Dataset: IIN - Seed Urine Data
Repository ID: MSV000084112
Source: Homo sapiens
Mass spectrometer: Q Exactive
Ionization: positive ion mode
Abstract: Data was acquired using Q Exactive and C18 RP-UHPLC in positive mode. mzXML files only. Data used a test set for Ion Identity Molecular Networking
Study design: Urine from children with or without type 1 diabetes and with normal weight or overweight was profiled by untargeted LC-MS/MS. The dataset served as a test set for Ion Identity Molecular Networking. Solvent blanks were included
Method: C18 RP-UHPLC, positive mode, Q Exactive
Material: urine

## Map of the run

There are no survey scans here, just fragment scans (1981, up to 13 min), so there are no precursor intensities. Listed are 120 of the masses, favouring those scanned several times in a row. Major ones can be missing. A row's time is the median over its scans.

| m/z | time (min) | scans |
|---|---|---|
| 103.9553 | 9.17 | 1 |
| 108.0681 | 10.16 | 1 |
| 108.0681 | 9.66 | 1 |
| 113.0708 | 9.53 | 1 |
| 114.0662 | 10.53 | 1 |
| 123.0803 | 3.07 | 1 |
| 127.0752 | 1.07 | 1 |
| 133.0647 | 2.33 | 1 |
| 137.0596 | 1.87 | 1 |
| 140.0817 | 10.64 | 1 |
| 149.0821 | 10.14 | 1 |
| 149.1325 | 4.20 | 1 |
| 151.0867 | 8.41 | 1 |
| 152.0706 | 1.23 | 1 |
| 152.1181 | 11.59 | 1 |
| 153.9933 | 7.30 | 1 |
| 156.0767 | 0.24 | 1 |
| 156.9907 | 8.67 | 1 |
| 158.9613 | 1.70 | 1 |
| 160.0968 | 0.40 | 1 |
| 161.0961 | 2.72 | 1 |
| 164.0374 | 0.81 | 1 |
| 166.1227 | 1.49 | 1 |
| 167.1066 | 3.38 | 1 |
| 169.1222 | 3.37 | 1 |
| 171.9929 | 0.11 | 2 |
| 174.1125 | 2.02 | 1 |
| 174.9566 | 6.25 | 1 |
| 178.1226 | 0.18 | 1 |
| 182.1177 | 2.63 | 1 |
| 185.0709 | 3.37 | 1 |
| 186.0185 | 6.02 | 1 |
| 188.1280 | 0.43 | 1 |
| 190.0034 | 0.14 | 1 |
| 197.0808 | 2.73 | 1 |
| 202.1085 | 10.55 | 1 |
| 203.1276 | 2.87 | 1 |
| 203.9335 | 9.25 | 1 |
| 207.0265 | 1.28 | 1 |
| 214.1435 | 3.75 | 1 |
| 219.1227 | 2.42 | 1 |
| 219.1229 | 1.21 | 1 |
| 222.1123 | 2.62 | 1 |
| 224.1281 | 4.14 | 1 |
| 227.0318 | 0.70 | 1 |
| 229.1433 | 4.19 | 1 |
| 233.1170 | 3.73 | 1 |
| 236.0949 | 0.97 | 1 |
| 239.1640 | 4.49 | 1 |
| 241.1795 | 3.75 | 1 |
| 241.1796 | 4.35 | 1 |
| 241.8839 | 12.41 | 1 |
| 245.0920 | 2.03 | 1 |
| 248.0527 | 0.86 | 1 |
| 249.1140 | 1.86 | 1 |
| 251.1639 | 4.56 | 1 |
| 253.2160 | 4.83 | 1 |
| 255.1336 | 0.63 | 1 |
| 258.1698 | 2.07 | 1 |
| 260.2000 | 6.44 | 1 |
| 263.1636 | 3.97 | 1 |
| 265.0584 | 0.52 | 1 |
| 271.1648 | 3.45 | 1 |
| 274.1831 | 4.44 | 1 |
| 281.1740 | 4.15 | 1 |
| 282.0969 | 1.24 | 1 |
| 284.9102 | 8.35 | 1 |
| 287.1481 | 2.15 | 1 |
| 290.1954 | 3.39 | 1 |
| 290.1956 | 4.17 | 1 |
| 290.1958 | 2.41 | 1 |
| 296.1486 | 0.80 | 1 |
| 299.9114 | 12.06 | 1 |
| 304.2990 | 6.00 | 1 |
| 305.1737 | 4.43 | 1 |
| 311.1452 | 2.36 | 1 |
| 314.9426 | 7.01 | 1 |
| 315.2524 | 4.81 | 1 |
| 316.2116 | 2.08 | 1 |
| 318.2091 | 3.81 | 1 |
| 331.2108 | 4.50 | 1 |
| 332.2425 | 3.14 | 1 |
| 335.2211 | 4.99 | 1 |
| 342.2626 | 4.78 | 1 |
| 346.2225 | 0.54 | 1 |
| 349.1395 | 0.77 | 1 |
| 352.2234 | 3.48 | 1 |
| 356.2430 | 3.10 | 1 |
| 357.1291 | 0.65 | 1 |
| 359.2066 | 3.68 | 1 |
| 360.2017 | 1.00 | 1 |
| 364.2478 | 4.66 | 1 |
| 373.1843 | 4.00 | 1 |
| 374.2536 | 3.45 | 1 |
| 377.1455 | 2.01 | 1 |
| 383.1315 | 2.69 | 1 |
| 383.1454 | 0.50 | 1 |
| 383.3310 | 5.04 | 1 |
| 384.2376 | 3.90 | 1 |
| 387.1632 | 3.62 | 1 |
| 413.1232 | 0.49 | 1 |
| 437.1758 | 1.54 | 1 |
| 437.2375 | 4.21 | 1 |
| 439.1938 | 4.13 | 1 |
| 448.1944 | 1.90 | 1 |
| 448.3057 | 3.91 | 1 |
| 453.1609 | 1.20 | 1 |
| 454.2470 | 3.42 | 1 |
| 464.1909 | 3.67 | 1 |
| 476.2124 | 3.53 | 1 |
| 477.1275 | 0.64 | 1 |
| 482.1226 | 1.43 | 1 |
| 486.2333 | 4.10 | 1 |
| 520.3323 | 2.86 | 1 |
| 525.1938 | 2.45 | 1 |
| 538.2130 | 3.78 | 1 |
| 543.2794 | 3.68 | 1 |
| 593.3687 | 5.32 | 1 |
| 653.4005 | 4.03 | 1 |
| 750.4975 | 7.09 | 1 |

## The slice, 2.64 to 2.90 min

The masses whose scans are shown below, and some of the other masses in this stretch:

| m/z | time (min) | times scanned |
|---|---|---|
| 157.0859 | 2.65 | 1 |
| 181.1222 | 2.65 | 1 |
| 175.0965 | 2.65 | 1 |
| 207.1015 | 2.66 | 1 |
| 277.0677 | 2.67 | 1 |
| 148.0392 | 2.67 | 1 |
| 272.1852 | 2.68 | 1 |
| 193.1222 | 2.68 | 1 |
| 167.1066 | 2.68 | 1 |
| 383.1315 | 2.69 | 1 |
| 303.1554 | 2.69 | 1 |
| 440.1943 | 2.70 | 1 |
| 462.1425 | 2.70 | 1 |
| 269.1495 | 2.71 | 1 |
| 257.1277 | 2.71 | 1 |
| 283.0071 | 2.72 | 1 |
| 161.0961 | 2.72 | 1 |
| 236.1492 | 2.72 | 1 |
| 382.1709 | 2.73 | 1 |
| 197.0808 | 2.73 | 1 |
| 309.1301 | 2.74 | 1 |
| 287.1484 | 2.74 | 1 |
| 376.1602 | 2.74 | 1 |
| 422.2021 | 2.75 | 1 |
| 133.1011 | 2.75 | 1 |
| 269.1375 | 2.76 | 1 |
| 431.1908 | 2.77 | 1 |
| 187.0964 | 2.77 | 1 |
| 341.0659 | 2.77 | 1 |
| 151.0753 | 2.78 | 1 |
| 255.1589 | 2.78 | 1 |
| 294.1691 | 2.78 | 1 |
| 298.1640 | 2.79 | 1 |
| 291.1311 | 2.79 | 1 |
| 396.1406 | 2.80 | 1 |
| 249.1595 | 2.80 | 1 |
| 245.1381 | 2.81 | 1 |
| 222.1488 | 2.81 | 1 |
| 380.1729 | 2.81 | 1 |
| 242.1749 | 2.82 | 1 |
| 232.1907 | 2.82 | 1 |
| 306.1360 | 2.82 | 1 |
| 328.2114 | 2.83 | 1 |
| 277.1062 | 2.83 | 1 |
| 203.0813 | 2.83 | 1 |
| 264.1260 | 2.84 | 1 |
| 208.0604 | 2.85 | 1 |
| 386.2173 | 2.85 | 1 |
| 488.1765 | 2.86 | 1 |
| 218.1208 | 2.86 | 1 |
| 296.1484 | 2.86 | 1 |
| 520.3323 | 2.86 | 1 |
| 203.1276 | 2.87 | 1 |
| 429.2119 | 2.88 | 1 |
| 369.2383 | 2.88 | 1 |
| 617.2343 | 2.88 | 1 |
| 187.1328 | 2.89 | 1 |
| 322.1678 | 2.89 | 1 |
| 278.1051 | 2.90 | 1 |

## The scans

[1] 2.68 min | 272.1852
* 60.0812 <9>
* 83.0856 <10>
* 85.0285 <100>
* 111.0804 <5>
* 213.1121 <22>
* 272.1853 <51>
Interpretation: acylcarnitine; CAR 7:1; C14H25NO4; [M+H]+.
Peak assignments:
m/z 60.0812 C3H10N+
m/z 83.0856 C6H11+
m/z 85.0285 C4H5O2+
m/z 111.0804 C7H11O+
m/z 213.1121 C11H17O4+ loss of C3H9N
m/z 272.1853 C14H26NO4+ (precursor)

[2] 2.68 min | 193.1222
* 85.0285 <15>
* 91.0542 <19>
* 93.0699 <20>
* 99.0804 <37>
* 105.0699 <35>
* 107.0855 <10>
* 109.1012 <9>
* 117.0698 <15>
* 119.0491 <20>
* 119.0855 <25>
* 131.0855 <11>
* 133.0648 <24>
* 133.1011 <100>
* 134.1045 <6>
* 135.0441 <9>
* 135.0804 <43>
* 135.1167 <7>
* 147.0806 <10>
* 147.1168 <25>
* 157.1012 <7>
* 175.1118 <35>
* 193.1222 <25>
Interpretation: Composition C12H17O2+; not identified further.
Peak assignments:
m/z 85.0285 C4H5O2+
m/z 91.0542 C7H7+
m/z 93.0699 C7H9+
m/z 99.0804 C6H11O+ loss of C6H6O
m/z 105.0699 C8H9+ loss of C4H8O2
m/z 107.0855 C8H11+ loss of C4H6O2
m/z 109.1012 C8H13+ loss of C4H4O2
m/z 117.0698 C9H9+ loss of C3H8O2
m/z 119.0491 C8H7O+ loss of C4H10O
m/z 119.0855 C9H11+ loss of C3H6O2
m/z 131.0855 C10H11+ loss of C2H6O2
m/z 133.0648 C9H9O+ loss of C3H8O
m/z 133.1011 C10H13+ loss of C2H4O2
m/z 135.0441 C8H7O2+ loss of C4H10
m/z 135.0804 C9H11O+ loss of C3H6O
m/z 135.1167 C10H15+ loss of C2H2O2
m/z 147.0806 C10H11O+ loss of C2H6O
m/z 147.1168 C11H15+ loss of CH2O2
m/z 157.1012 C12H13+ loss of 2 H2O
m/z 175.1118 C12H15O+ loss of H2O
m/z 193.1222 C12H17O2+ (precursor)

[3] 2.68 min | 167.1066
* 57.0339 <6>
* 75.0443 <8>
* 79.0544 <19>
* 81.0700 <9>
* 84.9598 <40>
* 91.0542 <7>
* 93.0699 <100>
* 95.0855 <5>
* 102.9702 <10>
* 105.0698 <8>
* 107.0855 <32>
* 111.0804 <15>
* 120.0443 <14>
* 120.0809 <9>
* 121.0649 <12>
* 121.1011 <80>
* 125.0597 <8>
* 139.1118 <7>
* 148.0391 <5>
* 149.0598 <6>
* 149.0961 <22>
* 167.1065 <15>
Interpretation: Composition C10H15O2+; not identified further.
Peak assignments:
m/z 57.0339 C3H5O+
m/z 75.0443 C3H7O2+ loss of C7H8
m/z 79.0544 C6H7+ loss of C4H8O2
m/z 81.0700 C6H9+ loss of C4H6O2
m/z 91.0542 C7H7+ loss of C3H8O2
m/z 93.0699 C7H9+ loss of C3H6O2
m/z 95.0855 C7H11+ loss of C3H4O2
m/z 105.0698 C8H9+ loss of C2H6O2
m/z 107.0855 C8H11+ loss of C2H4O2
m/z 111.0804 C7H11O+ loss of C3H4O
m/z 121.0649 C8H9O+ loss of C2H6O
m/z 121.1011 C9H13+ loss of CH2O2
m/z 125.0597 C7H9O2+ loss of C3H6
m/z 139.1118 C9H15O+ loss of CO
m/z 149.0961 C10H13O+ loss of H2O
m/z 167.1065 C10H15O2+ (precursor)

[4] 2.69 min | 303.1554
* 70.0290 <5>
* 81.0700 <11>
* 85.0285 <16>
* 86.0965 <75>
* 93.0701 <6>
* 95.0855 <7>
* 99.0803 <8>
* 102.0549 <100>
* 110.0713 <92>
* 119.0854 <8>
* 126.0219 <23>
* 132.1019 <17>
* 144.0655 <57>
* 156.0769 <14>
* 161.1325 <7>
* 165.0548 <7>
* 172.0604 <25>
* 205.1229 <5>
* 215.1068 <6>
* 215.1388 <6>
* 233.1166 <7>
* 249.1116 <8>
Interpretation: Likely formula C13H22N2O6 ([M+H]+, ion C13H23N2O6+).
Peak assignments:
m/z 70.0290 C3H4NO+
m/z 81.0700 C6H9+
m/z 85.0285 C4H5O2+
m/z 86.0965 C5H12N+
m/z 93.0701 C7H9+
m/z 95.0855 C7H11+
m/z 99.0803 C6H11O+
m/z 102.0549 C4H8NO2+
m/z 119.0854 C9H11+
m/z 132.1019 C6H14NO2+
m/z 144.0655 C6H10NO3+
m/z 161.1325 C12H17+
m/z 165.0548 C9H9O3+
m/z 172.0604 C7H10NO4+
m/z 215.1388 C10H19N2O3+ loss of C3H4O3

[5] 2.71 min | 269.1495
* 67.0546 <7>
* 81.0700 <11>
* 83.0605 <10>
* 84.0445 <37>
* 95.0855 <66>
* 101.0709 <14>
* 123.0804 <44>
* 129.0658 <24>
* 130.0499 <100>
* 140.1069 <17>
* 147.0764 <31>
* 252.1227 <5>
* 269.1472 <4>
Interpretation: Likely formula C13H20N2O4 ([M+H]+, ion C13H21N2O4+). Likely class: Carboxylic acids and derivatives.
Peak assignments:
m/z 67.0546 C5H7+
m/z 81.0700 C6H9+
m/z 83.0605 C4H7N2+
m/z 84.0445 C4H6NO+
m/z 95.0855 C7H11+
m/z 101.0709 C4H9N2O+
m/z 123.0804 C8H11O+
m/z 129.0658 C5H9N2O2+
m/z 130.0499 C5H8NO3+
m/z 140.1069 C8H14NO+
m/z 147.0764 C5H11N2O3+
m/z 252.1227 C13H18NO4+ loss of NH3
m/z 269.1472 C13H21N2O4+ (precursor)

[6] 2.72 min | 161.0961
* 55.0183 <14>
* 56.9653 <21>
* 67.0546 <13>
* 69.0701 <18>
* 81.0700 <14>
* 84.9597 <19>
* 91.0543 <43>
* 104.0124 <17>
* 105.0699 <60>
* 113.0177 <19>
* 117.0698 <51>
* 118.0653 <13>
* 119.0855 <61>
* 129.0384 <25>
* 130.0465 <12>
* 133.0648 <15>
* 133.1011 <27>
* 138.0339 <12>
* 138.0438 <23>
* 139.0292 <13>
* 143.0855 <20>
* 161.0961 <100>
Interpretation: Composition C11H13O+; not identified further.
Peak assignments:
m/z 55.0183 C3H3O+
m/z 67.0546 C5H7+ loss of C6H6O
m/z 69.0701 C5H9+ loss of C6H4O
m/z 81.0700 C6H9+ loss of C5H4O
m/z 91.0543 C7H7+ loss of C4H6O
m/z 105.0699 C8H9+ loss of C3H4O
m/z 117.0698 C9H9+ loss of C2H4O
m/z 119.0855 C9H11+ loss of C2H2O
m/z 133.0648 C9H9O+ loss of C2H4
m/z 133.1011 C10H13+ loss of CO
m/z 143.0855 C11H11+ loss of H2O
m/z 161.0961 C11H13O+ (precursor)

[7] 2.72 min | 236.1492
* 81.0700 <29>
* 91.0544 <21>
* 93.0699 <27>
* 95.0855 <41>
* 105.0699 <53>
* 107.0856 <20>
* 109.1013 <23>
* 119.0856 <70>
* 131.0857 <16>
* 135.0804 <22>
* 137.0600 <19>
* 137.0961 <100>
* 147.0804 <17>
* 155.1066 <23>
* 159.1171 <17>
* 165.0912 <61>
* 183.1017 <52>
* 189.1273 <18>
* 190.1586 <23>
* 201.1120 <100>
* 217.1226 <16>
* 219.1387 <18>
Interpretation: Likely formula C10H18O5 ([M+NH4]+, ion C10H22NO5+). Likely class: Hydroxy acids and derivatives.
Possible structures for C10H18O5 [M+NH4]+ (probability):
20% Hydroxysebacic acid, O=C(O)CCCCCCC(O)CC(=O)O
4% 4-hydroxydecanedioic acid, O=C(O)CCCCCC(O)CCC(=O)O
76% something else
Peak assignments:
m/z 81.0700 C6H9+
m/z 91.0544 C7H7+
m/z 93.0699 C7H9+
m/z 95.0855 C7H11+
m/z 105.0699 C8H9+
m/z 107.0856 C8H11+
m/z 109.1013 C8H13+
m/z 119.0856 C9H11+
m/z 135.0804 C9H11O+
m/z 137.0600 C8H9O2+
m/z 137.0961 C9H13O+
m/z 147.0804 C10H11O+
m/z 155.1066 C9H15O2+
m/z 165.0912 C10H13O2+
m/z 183.1017 C10H15O3+ loss of 2 H2O + NH3
m/z 201.1120 C10H17O4+ loss of H2O + NH3

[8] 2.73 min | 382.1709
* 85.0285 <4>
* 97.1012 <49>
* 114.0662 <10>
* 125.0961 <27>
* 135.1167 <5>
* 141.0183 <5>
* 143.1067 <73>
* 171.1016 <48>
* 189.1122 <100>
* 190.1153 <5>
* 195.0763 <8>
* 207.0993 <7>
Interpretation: Likely formula C15H24O10 ([M+NH4]+, ion C15H28NO10+).
Peak assignments:
m/z 85.0285 C4H5O2+
m/z 97.1012 C7H13+
m/z 125.0961 C8H13O+
m/z 135.1167 C10H15+
m/z 141.0183 C6H5O4+
m/z 143.1067 C8H15O2+
m/z 171.1016 C9H15O3+
m/z 189.1122 C9H17O4+

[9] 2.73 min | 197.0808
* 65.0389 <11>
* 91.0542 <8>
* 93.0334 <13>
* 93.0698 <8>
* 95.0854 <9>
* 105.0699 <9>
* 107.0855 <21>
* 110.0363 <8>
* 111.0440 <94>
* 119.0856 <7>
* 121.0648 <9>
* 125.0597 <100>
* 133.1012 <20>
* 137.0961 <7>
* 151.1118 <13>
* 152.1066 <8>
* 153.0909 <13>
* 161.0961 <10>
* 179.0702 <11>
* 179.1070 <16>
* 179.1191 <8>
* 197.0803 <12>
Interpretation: Likely formula C10H12O4 ([M+H]+, ion C10H13O4+).
Possible structures for C10H12O4 [M+H]+ (probability):
8% 4-ethoxy-3-methoxybenzoic acid, CCOc1ccc(C(=O)O)cc1OC
7% Ethyl vanillate, CCOC(=O)c1ccc(O)c(OC)c1
85% something else
Peak assignments:
m/z 65.0389 C5H5+
m/z 91.0542 C7H7+
m/z 93.0334 C6H5O+
m/z 93.0698 C7H9+
m/z 95.0854 C7H11+
m/z 105.0699 C8H9+ loss of C2H4O4
m/z 107.0855 C8H11+ loss of C2H2O4
m/z 111.0440 C6H7O2+ loss of C4H6O2
m/z 119.0856 C9H11+ loss of CH2O4
m/z 121.0648 C8H9O+ loss of C2H4O3
m/z 125.0597 C7H9O2+ loss of C3H4O2
m/z 153.0909 C9H13O2+ loss of CO2
m/z 179.0702 C10H11O3+ loss of H2O
m/z 197.0803 C10H13O4+ (precursor)

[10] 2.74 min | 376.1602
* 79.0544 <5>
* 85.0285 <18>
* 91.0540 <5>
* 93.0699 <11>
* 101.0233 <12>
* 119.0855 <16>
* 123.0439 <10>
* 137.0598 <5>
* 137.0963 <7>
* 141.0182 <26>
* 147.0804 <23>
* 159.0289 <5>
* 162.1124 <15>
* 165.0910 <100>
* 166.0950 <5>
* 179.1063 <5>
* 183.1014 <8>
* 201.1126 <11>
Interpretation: Likely formula C16H22O9 ([M+NH4]+, ion C16H26NO9+).
Peak assignments:
m/z 79.0544 C6H7+
m/z 85.0285 C4H5O2+
m/z 91.0540 C7H7+
m/z 93.0699 C7H9+
m/z 101.0233 C4H5O3+
m/z 119.0855 C9H11+
m/z 123.0439 C7H7O2+
m/z 137.0598 C8H9O2+
m/z 137.0963 C9H13O+
m/z 141.0182 C6H5O4+
m/z 147.0804 C10H11O+
m/z 159.0289 C6H7O5+
m/z 162.1124 C7H16NO3+
m/z 165.0910 C10H13O2+
m/z 179.1063 C11H15O2+
m/z 183.1014 C10H15O3+
m/z 201.1126 C10H17O4+

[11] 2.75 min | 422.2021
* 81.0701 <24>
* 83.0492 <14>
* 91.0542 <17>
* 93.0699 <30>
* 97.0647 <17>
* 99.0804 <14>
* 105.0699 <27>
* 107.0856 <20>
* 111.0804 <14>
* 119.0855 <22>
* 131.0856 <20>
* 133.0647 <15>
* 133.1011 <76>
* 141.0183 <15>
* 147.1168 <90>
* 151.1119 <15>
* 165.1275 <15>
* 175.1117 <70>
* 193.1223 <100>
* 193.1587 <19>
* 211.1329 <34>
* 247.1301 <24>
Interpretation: Likely formula C18H28O10 ([M+NH4]+, ion C18H32NO10+).
Peak assignments:
m/z 81.0701 C6H9+
m/z 83.0492 C5H7O+
m/z 91.0542 C7H7+
m/z 93.0699 C7H9+
m/z 97.0647 C6H9O+
m/z 99.0804 C6H11O+
m/z 105.0699 C8H9+
m/z 107.0856 C8H11+
m/z 111.0804 C7H11O+
m/z 119.0855 C9H11+
m/z 131.0856 C10H11+
m/z 133.0647 C9H9O+
m/z 133.1011 C10H13+
m/z 141.0183 C6H5O4+
m/z 147.1168 C11H15+
m/z 151.1119 C10H15O+
m/z 165.1275 C11H17O+
m/z 175.1117 C12H15O+
m/z 193.1223 C12H17O2+
m/z 193.1587 C13H21O+
m/z 211.1329 C12H19O3+

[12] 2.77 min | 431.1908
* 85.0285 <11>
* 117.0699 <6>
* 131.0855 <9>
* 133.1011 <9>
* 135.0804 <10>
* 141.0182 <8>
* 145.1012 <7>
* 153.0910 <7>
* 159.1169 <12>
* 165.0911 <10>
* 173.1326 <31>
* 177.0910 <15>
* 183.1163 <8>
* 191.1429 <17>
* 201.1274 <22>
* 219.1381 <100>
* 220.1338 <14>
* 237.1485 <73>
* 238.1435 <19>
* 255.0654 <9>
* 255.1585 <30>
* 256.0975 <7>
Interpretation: Likely formula C20H30O10 ([M+H]+, ion C20H31O10+).
Peak assignments:
m/z 85.0285 C4H5O2+
m/z 117.0699 C9H9+
m/z 131.0855 C10H11+
m/z 133.1011 C10H13+
m/z 135.0804 C9H11O+
m/z 141.0182 C6H5O4+
m/z 145.1012 C11H13+
m/z 153.0910 C9H13O2+
m/z 159.1169 C12H15+
m/z 165.0911 C10H13O2+
m/z 173.1326 C13H17+
m/z 177.0910 C11H13O2+
m/z 183.1163 C14H15+
m/z 191.1429 C13H19O+
m/z 201.1274 C14H17O+
m/z 219.1381 C14H19O2+
m/z 237.1485 C14H21O3+
m/z 255.1585 C14H23O4+

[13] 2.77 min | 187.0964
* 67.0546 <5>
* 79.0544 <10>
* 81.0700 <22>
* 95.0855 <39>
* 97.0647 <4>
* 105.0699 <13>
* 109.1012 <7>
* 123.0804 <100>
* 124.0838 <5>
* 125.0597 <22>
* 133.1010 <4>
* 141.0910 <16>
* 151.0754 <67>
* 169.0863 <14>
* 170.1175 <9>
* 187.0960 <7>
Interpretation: Likely formula C9H14O4 ([M+H]+, ion C9H15O4+).
Peak assignments:
m/z 67.0546 C5H7+
m/z 79.0544 C6H7+
m/z 81.0700 C6H9+
m/z 95.0855 C7H11+ loss of C2H4O4
m/z 97.0647 C6H9O+ loss of C3H6O3
m/z 105.0699 C8H9+
m/z 109.1012 C8H13+ loss of CH2O4
m/z 123.0804 C8H11O+ loss of CH2O2 + H2O
m/z 125.0597 C7H9O2+ loss of C2H6O2
m/z 141.0910 C8H13O2+ loss of CH2O2
m/z 151.0754 C9H11O2+ loss of 2 H2O
m/z 169.0863 C9H13O3+ loss of H2O
m/z 187.0960 C9H15O4+ (precursor)

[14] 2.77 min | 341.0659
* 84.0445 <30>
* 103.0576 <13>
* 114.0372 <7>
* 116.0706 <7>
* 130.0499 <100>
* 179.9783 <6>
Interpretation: Tentatively Thujan-3-ol, CC(=O)NC(CSC(S)=NCCCC[S+](C)[O-])C(=O)O (C11H20N2O4S3, [M+H]+).
Possible structures for C11H20N2O4S3 [M+H]+ (probability):
63% Thujan-3-ol, CC(=O)NC(CSC(S)=NCCCC[S+](C)[O-])C(=O)O
37% something else
Peak assignments:
m/z 84.0445 C4H6NO+
m/z 103.0576 C5H11S+
m/z 114.0372 C5H8NS+
m/z 116.0706 C5H10NO2+
m/z 130.0499 C5H8NO3+
m/z 179.9783 C4H6NO3S2+

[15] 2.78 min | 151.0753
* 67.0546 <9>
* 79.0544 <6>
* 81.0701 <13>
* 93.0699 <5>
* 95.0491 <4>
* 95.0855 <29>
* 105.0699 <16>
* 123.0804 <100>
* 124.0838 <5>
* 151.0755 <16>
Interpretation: Appears at about the same time as scan 13, and together they fit one molecule, C9H14O4, as [M+H]+ there and [M+H-2H2O]+ here. That would make the ion C9H11O2+.
Peak assignments:
m/z 67.0546 C5H7+ loss of C4H4O2
m/z 79.0544 C6H7+ loss of C3H4O2
m/z 81.0701 C6H9+ loss of C3H2O2
m/z 93.0699 C7H9+ loss of C2H2O2
m/z 95.0491 C6H7O+ loss of C3H4O
m/z 95.0855 C7H11+ loss of C2O2
m/z 105.0699 C8H9+ loss of CH2O2
m/z 123.0804 C8H11O+ loss of CO
m/z 151.0755 C9H11O2+ (precursor)

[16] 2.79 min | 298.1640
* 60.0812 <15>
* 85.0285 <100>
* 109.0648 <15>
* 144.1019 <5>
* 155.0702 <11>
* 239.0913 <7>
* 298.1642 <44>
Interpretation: Composition C15H24NO5+; not identified further. This ion alone may not settle the call.
Peak assignments:
m/z 60.0812 C3H10N+
m/z 85.0285 C4H5O2+
m/z 109.0648 C7H9O+
m/z 144.1019 C7H14NO2+
m/z 155.0702 C8H11O3+
m/z 239.0913 C12H15O5+ loss of C3H9N
m/z 298.1642 C15H24NO5+ (precursor)

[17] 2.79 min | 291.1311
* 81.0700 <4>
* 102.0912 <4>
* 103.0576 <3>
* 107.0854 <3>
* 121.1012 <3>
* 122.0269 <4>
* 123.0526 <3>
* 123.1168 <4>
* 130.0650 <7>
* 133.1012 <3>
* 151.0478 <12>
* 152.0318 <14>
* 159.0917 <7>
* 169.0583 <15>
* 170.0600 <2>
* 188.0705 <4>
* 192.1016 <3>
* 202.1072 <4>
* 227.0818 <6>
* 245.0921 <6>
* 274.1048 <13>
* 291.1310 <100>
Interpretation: Likely formula C13H20N2O4 ([M+Na]+, ion C13H20N2NaO4+). Likely class: Carboxylic acids and derivatives.
Peak assignments:
m/z 81.0700 C6H9+
m/z 102.0912 C5H12NO+
m/z 107.0854 C8H11+
m/z 121.1012 C9H13+
m/z 123.0526 C4H8N2NaO+
m/z 123.1168 C9H15+
m/z 130.0650 C9H8N+
m/z 133.1012 C10H13+
m/z 151.0478 C5H8N2NaO2+
m/z 152.0318 C5H7NNaO3+
m/z 159.0917 C10H11N2+
m/z 169.0583 C5H10N2NaO3+
m/z 188.0705 C11H10NO2+
m/z 192.1016 C11H14NO2+ loss of C2H6NNaO2
m/z 202.1072 C9H16NO4+ loss of C4H4NNa
m/z 274.1048 C13H17NNaO4+ loss of NH3
m/z 291.1310 C13H20N2NaO4+ (precursor)

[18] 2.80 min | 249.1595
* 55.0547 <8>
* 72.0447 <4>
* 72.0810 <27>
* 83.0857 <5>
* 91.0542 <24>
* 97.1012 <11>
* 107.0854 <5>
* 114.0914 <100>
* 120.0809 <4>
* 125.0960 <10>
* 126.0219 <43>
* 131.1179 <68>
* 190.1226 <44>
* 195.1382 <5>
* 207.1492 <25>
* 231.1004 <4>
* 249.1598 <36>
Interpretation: Composition C14H21N2O2+; not identified further. Likely class: Benzene and substituted derivatives.
Peak assignments:
m/z 55.0547 C4H7+
m/z 72.0447 C3H6NO+
m/z 72.0810 C4H10N+
m/z 83.0857 C6H11+
m/z 91.0542 C7H7+
m/z 97.1012 C7H13+
m/z 107.0854 C8H11+
m/z 114.0914 C6H12NO+
m/z 120.0809 C8H10N+
m/z 125.0960 C8H13O+
m/z 131.1179 C6H15N2O+
m/z 190.1226 C12H16NO+ loss of C2H5NO
m/z 195.1382 C12H19O2+ loss of C2H2N2
m/z 207.1492 C12H19N2O+ loss of C2H2O
m/z 249.1598 C14H21N2O2+ (precursor)

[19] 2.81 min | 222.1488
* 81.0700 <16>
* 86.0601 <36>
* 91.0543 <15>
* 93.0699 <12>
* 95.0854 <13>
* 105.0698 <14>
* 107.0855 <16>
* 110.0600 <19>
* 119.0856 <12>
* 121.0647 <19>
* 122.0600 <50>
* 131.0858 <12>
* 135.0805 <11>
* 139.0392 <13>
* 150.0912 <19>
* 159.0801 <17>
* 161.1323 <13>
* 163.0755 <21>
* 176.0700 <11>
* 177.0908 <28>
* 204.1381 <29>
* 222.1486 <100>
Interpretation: Composition C13H20NO2+; not identified further.
Peak assignments:
m/z 81.0700 C6H9+
m/z 86.0601 C4H8NO+
m/z 91.0543 C7H7+
m/z 93.0699 C7H9+
m/z 95.0854 C7H11+
m/z 105.0698 C8H9+
m/z 107.0855 C8H11+
m/z 110.0600 C6H8NO+
m/z 119.0856 C9H11+
m/z 121.0647 C8H9O+
m/z 122.0600 C7H8NO+
m/z 131.0858 C10H11+ loss of C3H9NO2
m/z 135.0805 C9H11O+ loss of C4H9NO
m/z 150.0912 C9H12NO+ loss of C4H8O
m/z 159.0801 C11H11O+
m/z 161.1323 C12H17+ loss of CH3NO2
m/z 163.0755 C10H11O2+ loss of C3H9N
m/z 177.0908 C11H13O2+ loss of C2H7N
m/z 204.1381 C13H18NO+ loss of H2O
m/z 222.1486 C13H20NO2+ (precursor)

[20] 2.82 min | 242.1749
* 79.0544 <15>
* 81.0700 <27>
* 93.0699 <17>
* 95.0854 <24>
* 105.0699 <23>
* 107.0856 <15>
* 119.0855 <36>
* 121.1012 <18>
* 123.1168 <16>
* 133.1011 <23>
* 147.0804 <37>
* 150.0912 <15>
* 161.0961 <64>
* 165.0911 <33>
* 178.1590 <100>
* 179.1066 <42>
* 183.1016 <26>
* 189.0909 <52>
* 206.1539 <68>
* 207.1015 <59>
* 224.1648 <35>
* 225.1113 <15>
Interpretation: Composition C13H24NO3+; not identified further.
Peak assignments:
m/z 79.0544 C6H7+
m/z 81.0700 C6H9+
m/z 93.0699 C7H9+
m/z 95.0854 C7H11+
m/z 105.0699 C8H9+
m/z 107.0856 C8H11+
m/z 119.0855 C9H11+
m/z 121.1012 C9H13+
m/z 123.1168 C9H15+
m/z 133.1011 C10H13+
m/z 147.0804 C10H11O+
m/z 161.0961 C11H13O+
m/z 165.0911 C10H13O2+
m/z 178.1590 C12H20N+ loss of CH2O2 + H2O
m/z 179.1066 C11H15O2+
m/z 183.1016 C10H15O3+ loss of C3H9N
m/z 206.1539 C13H20NO+ loss of 2 H2O
m/z 224.1648 C13H22NO2+ loss of H2O

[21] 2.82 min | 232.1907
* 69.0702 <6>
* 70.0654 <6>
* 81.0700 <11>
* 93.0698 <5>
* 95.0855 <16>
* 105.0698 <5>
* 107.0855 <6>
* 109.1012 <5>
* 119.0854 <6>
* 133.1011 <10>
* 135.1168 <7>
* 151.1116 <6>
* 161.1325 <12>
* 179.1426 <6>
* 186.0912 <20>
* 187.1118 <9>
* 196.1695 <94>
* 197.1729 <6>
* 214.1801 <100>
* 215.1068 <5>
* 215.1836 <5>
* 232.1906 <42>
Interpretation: Likely formula C12H25NO3 ([M+H]+, ion C12H26NO3+).
Peak assignments:
m/z 69.0702 C5H9+
m/z 70.0654 C4H8N+
m/z 81.0700 C6H9+
m/z 93.0698 C7H9+
m/z 95.0855 C7H11+
m/z 105.0698 C8H9+
m/z 107.0855 C8H11+
m/z 109.1012 C8H13+
m/z 119.0854 C9H11+
m/z 133.1011 C10H13+
m/z 135.1168 C10H15+
m/z 151.1116 C10H15O+
m/z 161.1325 C12H17+
m/z 179.1426 C12H19O+ loss of 2 H2O + NH3
m/z 196.1695 C12H22NO+ loss of 2 H2O
m/z 214.1801 C12H24NO2+ loss of H2O
m/z 232.1906 C12H26NO3+ (precursor)

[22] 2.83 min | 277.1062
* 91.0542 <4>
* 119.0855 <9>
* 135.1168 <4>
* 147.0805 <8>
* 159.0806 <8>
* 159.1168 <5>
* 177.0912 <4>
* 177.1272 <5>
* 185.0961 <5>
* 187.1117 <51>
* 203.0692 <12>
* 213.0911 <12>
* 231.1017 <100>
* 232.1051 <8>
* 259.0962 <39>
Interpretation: Level 3: related to the [M+H]+ ion of 8,9-epoxy-14-oxo-germacra-1,10E,4,5Z,7,11-trienolide, C=C1C(=O)OC2C=C(C)CCC=C(C=O)C3OC3C12, with +O (+15.9949 Da). Formula C15H16O5, [M+H]+. The formula is firmer than the structure.
Peak assignments:
m/z 147.0805 C10H11O+
m/z 159.0806 C11H11O+
m/z 159.1168 C12H15+
m/z 185.0961 C13H13O+ loss of C2H4O4
m/z 187.1117 C13H15O+ loss of C2H2O4
m/z 213.0911 C14H13O2+ loss of CH2O2 + H2O
m/z 231.1017 C14H15O3+ loss of CH2O2
m/z 259.0962 C15H15O4+ loss of H2O

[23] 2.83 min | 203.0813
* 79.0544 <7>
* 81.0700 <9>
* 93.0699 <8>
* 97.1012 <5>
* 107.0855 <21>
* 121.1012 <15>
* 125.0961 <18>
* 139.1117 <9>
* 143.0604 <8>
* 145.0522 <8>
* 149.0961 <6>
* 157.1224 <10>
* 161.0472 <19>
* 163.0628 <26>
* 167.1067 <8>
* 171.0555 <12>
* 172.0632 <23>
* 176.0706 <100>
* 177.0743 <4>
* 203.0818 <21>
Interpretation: Best ion formula, uncertain: C11H11N2O2+.
Peak assignments:
m/z 79.0544 C6H7+
m/z 93.0699 C7H9+
m/z 107.0855 C8H11+ loss of C3N2O2
m/z 143.0604 C9H7N2+ loss of C2H4O2
m/z 161.0472 C9H7NO2+•
m/z 163.0628 C9H9NO2+•
m/z 171.0555 C10H7N2O+ loss of CH4O
m/z 172.0632 C10H8N2O+•
m/z 176.0706 C10H10NO2+ loss of HCN
m/z 203.0818 C11H11N2O2+ (precursor)

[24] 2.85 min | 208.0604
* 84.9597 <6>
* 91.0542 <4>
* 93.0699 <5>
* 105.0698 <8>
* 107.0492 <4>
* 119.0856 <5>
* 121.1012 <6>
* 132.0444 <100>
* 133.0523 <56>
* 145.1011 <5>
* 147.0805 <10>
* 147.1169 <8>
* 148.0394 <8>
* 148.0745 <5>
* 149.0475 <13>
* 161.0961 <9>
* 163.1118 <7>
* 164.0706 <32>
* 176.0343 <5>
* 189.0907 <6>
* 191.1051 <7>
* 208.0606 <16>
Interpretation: Likely formula C10H9NO4 ([M+H]+, ion C10H10NO4+). Likely class: Indoles and derivatives.
Peak assignments:
m/z 91.0542 C7H7+
m/z 93.0699 C7H9+
m/z 105.0698 C8H9+
m/z 107.0492 C7H7O+
m/z 132.0444 C8H6NO+ loss of C2H4O3
m/z 133.0523 C8H7NO+•
m/z 148.0394 C8H6NO2+ loss of C2H4O2
m/z 149.0475 C8H7NO2+•
m/z 164.0706 C9H10NO2+ loss of CO2
m/z 176.0343 C9H6NO3+ loss of CH4O
m/z 208.0606 C10H10NO4+ (precursor)

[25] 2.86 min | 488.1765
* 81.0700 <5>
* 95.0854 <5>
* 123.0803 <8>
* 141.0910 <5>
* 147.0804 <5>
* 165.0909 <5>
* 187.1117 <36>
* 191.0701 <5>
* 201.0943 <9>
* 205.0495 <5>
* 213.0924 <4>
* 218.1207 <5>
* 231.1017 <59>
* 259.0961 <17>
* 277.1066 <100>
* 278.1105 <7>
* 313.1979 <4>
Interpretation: Likely formula C21H26O12 ([M+NH4]+, ion C21H30NO12+).
Peak assignments:
m/z 81.0700 C6H9+
m/z 95.0854 C7H11+
m/z 123.0803 C8H11O+
m/z 141.0910 C8H13O2+
m/z 147.0804 C10H11O+
m/z 165.0909 C10H13O2+
m/z 187.1117 C13H15O+
m/z 191.0701 C11H11O3+
m/z 205.0495 C11H9O4+
m/z 231.1017 C14H15O3+
m/z 259.0961 C15H15O4+
m/z 277.1066 C15H17O5+

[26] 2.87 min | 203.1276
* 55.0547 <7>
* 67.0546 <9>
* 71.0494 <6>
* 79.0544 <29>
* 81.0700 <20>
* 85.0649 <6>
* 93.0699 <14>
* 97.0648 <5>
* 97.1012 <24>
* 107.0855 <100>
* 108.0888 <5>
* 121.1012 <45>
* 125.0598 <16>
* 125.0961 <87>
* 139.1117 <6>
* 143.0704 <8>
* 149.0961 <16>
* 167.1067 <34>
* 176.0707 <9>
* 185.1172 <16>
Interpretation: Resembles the [M+H]+ spectrum of 2-[(2R,5S)-5-[(2S)-2-hydroxybutyl]oxolan-2-yl]propanoic acid (CCC(O)CC1CCC(C(C)C(=O)O)O1, m/z 217.1434); the precursor differs by -CH2. Formula C10H18O4, [M+H]+. Most simply one CH2 fewer (demethylated form or lower homolog), position undetermined. The formula is firmer than the structure.
Peak assignments:
m/z 55.0547 C4H7+
m/z 67.0546 C5H7+
m/z 71.0494 C4H7O+
m/z 79.0544 C6H7+
m/z 81.0700 C6H9+
m/z 85.0649 C5H9O+
m/z 93.0699 C7H9+
m/z 97.0648 C6H9O+
m/z 97.1012 C7H13+
m/z 107.0855 C8H11+
m/z 121.1012 C9H13+
m/z 125.0598 C7H9O2+
m/z 125.0961 C8H13O+ loss of C2H6O3
m/z 139.1117 C9H15O+ loss of CH2O2 + H2O
m/z 143.0704 C7H11O3+ loss of C3H8O
m/z 149.0961 C10H13O+ loss of 3 H2O
m/z 167.1067 C10H15O2+ loss of 2 H2O

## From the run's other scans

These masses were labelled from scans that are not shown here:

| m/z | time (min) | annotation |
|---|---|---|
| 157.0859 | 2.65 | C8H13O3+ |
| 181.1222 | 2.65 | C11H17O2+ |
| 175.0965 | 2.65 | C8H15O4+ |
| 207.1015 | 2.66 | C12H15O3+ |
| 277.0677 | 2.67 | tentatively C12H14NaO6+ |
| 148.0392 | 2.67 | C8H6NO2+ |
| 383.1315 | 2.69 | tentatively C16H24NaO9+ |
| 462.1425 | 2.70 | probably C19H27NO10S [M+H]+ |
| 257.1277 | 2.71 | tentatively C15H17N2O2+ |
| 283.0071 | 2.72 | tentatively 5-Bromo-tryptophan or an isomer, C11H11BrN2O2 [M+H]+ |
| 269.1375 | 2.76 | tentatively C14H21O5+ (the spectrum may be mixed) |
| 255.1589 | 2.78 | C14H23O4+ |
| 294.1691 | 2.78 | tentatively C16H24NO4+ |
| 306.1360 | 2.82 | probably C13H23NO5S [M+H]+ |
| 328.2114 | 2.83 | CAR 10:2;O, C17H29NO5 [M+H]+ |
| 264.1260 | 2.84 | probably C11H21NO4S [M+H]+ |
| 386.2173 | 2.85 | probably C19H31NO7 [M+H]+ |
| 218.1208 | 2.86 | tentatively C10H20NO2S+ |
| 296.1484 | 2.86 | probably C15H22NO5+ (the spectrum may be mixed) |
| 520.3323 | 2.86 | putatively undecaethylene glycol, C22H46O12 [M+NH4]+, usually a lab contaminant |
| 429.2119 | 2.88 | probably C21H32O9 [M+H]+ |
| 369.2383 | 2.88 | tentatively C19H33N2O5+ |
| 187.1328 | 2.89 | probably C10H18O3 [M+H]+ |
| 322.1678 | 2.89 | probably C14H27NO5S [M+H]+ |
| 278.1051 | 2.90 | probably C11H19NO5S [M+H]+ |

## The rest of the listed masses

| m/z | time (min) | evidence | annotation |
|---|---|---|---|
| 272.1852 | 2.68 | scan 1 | CAR 7:1, C14H25NO4 [M+H]+ |
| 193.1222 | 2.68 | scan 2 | C12H17O2+ |
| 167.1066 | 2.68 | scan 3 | C10H15O2+ |
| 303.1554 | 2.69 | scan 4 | probably C13H22N2O6 [M+H]+ |
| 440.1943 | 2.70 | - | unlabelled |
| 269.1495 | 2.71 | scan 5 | probably C13H20N2O4 [M+H]+ |
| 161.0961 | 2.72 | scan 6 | C11H13O+ |
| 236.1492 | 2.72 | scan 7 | probably C10H18O5 [M+NH4]+ |
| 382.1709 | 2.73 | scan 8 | probably C15H24O10 [M+NH4]+ |
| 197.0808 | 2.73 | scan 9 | probably C10H12O4 [M+H]+ |
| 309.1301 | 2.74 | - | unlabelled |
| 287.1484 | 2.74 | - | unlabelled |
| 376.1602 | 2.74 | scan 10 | probably C16H22O9 [M+NH4]+ |
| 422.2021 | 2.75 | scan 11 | probably C18H28O10 [M+NH4]+ |
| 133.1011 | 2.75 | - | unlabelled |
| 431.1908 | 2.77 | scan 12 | probably C20H30O10 [M+H]+ |
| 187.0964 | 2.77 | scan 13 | probably C9H14O4 [M+H]+ |
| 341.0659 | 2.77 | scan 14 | tentatively Thujan-3-ol, C11H20N2O4S3 [M+H]+ |
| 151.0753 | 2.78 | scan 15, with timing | probably [M+H-2H2O]+ of the molecule that gives 187.0964 (C9H14O4) |
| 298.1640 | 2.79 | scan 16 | probably C15H24NO5+ |
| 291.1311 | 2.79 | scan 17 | probably C13H20N2O4 [M+Na]+ |
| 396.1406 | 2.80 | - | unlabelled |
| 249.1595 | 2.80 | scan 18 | C14H21N2O2+ |
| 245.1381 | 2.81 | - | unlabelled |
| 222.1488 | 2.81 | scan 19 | C13H20NO2+ |
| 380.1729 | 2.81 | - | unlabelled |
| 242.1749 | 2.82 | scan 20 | C13H24NO3+ |
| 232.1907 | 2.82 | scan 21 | probably C12H25NO3 [M+H]+ |
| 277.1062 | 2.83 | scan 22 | probably C15H16O5 [M+H]+ |
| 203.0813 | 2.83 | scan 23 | tentatively C11H11N2O2+ |
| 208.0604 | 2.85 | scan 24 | probably C10H9NO4 [M+H]+ |
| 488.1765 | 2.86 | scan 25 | probably C21H26O12 [M+NH4]+ |
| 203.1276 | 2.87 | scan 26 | probably C10H18O4 [M+H]+ |
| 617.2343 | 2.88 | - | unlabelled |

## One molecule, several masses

- At 2.77 min, 2 masses probably come from one molecule, C9H14O4: 187.0964 [M+H]+ and 151.0753 [M+H-2H2O]+.